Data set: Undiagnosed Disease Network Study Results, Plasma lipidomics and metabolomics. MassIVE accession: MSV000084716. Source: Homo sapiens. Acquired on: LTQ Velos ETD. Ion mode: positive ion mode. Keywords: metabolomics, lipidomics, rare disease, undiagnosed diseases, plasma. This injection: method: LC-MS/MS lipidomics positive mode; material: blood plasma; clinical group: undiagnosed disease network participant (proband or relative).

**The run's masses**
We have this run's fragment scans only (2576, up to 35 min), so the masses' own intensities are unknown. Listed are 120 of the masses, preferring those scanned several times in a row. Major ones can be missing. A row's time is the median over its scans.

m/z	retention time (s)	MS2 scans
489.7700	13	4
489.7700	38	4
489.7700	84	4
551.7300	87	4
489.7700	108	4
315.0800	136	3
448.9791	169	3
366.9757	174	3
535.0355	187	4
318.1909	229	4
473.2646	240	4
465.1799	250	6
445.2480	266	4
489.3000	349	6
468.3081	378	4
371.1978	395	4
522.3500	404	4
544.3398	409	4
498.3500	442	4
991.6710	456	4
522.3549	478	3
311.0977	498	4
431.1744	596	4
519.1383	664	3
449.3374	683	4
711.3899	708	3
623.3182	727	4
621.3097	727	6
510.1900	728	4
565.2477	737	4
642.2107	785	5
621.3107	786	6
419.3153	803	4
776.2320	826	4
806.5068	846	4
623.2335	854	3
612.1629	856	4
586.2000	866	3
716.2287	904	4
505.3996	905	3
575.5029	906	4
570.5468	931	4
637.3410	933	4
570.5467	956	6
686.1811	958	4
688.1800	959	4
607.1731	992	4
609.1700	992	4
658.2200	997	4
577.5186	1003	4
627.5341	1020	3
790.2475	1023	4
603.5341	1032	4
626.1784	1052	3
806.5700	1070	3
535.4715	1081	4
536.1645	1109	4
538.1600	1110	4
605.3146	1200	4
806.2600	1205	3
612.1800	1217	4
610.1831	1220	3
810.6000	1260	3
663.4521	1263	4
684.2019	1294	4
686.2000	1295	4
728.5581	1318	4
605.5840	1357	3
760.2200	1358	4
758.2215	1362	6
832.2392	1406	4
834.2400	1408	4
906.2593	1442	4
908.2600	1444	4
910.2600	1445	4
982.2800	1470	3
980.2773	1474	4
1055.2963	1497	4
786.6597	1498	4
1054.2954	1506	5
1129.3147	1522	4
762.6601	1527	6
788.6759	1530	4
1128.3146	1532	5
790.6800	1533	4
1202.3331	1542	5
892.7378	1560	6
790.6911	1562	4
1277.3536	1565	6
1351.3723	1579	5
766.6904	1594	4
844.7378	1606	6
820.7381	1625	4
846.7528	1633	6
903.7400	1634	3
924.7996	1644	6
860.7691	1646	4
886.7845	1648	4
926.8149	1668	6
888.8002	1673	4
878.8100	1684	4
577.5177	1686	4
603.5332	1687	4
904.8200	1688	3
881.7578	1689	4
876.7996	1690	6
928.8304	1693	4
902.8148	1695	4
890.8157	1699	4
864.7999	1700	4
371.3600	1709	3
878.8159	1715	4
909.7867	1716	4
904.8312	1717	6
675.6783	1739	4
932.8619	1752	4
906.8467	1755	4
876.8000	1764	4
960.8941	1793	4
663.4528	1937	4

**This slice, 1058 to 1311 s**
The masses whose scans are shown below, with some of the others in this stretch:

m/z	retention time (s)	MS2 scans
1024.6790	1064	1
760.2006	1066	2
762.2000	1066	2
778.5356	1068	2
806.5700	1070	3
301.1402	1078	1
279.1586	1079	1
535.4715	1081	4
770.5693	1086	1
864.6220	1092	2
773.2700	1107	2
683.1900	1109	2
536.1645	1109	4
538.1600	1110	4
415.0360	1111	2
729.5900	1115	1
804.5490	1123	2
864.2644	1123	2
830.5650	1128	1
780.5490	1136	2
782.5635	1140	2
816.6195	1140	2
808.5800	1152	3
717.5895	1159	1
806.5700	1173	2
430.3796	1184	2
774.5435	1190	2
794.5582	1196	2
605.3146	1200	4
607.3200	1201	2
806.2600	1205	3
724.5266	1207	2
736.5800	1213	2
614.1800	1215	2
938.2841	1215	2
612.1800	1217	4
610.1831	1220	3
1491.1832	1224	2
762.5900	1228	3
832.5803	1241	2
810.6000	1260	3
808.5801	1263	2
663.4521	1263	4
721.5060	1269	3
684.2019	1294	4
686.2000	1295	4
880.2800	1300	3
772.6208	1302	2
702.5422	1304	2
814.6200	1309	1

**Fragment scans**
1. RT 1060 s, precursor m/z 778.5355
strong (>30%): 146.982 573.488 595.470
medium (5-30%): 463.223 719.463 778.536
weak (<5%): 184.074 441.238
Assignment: Best ion formula, uncertain: C42H78NNaO8P+. Estimated probability 0.51. Class: Glycerophospholipids.
Annotated peaks: 778.536 = C42H78NNaO8P+ precursor; 719.463 = C39H69NaO8P+ (C3H9N lost); 573.488 = C37H65O4+; 463.223 = C23H37NaO6P+; 146.982 = C2H5NaO4P+

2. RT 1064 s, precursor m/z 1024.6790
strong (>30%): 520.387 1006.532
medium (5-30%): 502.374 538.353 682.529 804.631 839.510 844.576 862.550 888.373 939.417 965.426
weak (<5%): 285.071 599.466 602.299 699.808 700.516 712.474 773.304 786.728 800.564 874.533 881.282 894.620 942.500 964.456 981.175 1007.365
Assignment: Best ion formula, uncertain: C52H98NO18+. This scan alone may not settle the call. Some main peaks are unassigned, so the spectrum may be mixed.

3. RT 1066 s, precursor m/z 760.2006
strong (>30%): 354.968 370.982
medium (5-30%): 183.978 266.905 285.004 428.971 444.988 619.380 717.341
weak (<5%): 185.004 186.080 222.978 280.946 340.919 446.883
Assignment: Reads as siloxane background ion. This scan alone may not settle the call. Estimated probability 0.93.

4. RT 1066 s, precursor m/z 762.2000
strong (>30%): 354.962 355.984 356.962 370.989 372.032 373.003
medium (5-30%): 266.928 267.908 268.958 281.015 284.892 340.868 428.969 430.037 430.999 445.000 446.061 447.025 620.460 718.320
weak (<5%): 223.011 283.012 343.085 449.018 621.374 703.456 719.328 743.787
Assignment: Reads as siloxane background ion. This scan alone may not settle the call. Estimated probability 0.93.

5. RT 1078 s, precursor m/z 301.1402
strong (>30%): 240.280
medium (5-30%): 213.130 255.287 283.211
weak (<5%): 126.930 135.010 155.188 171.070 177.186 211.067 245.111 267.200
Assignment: Composition C16H22NaO4+; not identified further. Another ion of the same compound would help confirm this.

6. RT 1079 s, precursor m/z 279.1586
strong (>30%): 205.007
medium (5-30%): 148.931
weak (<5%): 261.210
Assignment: Composition C16H23O4+; not identified further. This scan alone may not settle the call. Some main peaks are unassigned, so the spectrum may be mixed.

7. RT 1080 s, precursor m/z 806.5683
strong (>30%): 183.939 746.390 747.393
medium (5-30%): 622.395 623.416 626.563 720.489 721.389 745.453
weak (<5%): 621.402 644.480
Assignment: Composition C46H81NO8P+; not identified further. This scan alone may not settle the call. Some main peaks are unassigned, so the spectrum may be mixed.

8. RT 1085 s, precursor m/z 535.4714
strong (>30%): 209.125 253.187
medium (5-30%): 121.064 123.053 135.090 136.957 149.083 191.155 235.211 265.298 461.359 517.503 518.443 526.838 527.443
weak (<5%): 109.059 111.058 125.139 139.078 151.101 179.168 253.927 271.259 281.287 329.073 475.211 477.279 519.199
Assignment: Composition C34H63O4+; not identified further. This scan alone may not settle the call. Some main peaks are unassigned, so the spectrum may be mixed.

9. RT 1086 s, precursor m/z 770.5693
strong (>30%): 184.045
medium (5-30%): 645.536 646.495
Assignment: Best ion formula, uncertain: C43H81NO8P+.

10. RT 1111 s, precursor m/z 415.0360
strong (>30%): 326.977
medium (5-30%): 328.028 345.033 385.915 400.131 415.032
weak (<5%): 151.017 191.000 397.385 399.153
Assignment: Reads as inorganic or metal-containing ion. This scan alone may not settle the call. Estimated probability 0.78.

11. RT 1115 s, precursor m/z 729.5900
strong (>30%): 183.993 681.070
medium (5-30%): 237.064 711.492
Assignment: Best ion formula, uncertain: C41H82N2O6P+. Estimated probability 0.61.
Annotated peaks: 237.064 = C7H14N2O5P+; 183.993 = C7H5O4P+•

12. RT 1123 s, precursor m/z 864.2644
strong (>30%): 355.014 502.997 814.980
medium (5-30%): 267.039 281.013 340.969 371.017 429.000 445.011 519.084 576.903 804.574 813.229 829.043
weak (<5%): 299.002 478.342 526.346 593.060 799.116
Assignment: Reads as siloxane background ion. This scan alone may not settle the call. Estimated probability 0.93.

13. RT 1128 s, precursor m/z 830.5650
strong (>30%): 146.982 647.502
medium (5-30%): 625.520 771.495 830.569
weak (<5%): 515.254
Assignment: Likely formula C46H82NO8P ([M+Na]+, ion C46H82NNaO8P+). Estimated probability 0.78. Class: Glycerophospholipids.
Annotated peaks: 830.569 = C46H82NNaO8P+ precursor; 771.495 = C43H73NaO8P+ (C3H9N lost); 625.520 = C41H69O4+; 146.982 = C2H5NaO4P+

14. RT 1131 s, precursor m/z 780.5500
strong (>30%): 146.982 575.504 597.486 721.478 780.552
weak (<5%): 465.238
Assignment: Likely formula C42H80NO8P ([M+Na]+, ion C42H80NNaO8P+). Estimated probability 0.83. Class: Glycerophospholipids.
Annotated peaks: 780.552 = C42H80NNaO8P+ precursor; 721.478 = C39H71NaO8P+ (C3H9N lost); 575.504 = C37H67O4+; 146.982 = C2H5NaO4P+

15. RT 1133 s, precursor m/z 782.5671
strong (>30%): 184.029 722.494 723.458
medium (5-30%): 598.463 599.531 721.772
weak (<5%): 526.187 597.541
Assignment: Best ion formula, uncertain: C44H81NO8P+.

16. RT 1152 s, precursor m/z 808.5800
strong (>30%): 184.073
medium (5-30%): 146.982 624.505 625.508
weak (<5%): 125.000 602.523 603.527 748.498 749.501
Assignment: Tentatively the lipid PC 38:5 (C46H82NO8P, [M+H]+). Estimated probability 0.56.
Annotated peaks: 184.073 = C5H15NO4P+

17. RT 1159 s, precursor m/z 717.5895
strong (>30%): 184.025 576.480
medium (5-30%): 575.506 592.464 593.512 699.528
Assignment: Best ion formula, uncertain: C40H82N2O6P+. This scan alone may not settle the call.

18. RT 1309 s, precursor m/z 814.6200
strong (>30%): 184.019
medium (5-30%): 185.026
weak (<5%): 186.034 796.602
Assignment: Best ion formula, uncertain: C46H87NO8P+. The selected precursor is its M+2 isotope peak.

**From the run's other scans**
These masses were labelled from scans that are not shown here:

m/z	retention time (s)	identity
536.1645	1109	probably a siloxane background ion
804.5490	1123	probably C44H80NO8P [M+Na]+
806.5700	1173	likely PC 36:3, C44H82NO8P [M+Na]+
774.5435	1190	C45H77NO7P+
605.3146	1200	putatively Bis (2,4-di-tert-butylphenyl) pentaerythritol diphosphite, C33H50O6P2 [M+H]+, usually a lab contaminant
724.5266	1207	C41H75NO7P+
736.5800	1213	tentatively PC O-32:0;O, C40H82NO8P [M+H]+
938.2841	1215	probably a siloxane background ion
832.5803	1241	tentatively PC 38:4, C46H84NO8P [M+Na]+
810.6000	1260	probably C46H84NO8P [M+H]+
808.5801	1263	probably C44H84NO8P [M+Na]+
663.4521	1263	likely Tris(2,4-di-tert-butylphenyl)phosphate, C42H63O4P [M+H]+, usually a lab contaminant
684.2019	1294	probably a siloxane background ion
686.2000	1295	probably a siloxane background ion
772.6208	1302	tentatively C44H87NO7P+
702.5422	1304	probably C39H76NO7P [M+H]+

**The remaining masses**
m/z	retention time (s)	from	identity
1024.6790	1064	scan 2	tentatively C52H98NO18+ (the spectrum may be mixed)
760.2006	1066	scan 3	probably a siloxane background ion
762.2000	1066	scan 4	probably a siloxane background ion
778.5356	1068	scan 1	tentatively C42H78NNaO8P+
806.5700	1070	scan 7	probably C46H81NO8P+ (the spectrum may be mixed)
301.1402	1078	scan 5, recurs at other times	probably C16H22NaO4+ (perhaps background, or a peak's tail)
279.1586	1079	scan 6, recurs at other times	probably C16H23O4+ (the spectrum may be mixed) (perhaps background, or a peak's tail)
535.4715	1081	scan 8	probably C34H63O4+ (the spectrum may be mixed)
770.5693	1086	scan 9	tentatively C43H81NO8P+
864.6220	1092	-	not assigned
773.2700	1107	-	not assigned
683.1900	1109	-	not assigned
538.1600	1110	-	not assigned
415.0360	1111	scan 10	probably an inorganic or metal-containing ion
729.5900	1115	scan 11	tentatively C41H82N2O6P+
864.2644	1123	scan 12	probably a siloxane background ion
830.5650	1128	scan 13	probably C46H82NO8P [M+Na]+
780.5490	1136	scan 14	probably C42H80NO8P [M+Na]+
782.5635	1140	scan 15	tentatively C44H81NO8P+
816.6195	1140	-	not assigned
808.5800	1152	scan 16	tentatively PC 38:5, C46H82NO8P [M+H]+
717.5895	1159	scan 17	tentatively C40H82N2O6P+
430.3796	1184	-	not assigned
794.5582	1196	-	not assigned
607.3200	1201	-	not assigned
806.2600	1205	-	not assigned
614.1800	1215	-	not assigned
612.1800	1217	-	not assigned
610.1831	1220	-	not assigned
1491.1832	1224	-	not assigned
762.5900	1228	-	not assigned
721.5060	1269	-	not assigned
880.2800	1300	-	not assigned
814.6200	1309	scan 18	perhaps an isotope peak of C46H87NO8P+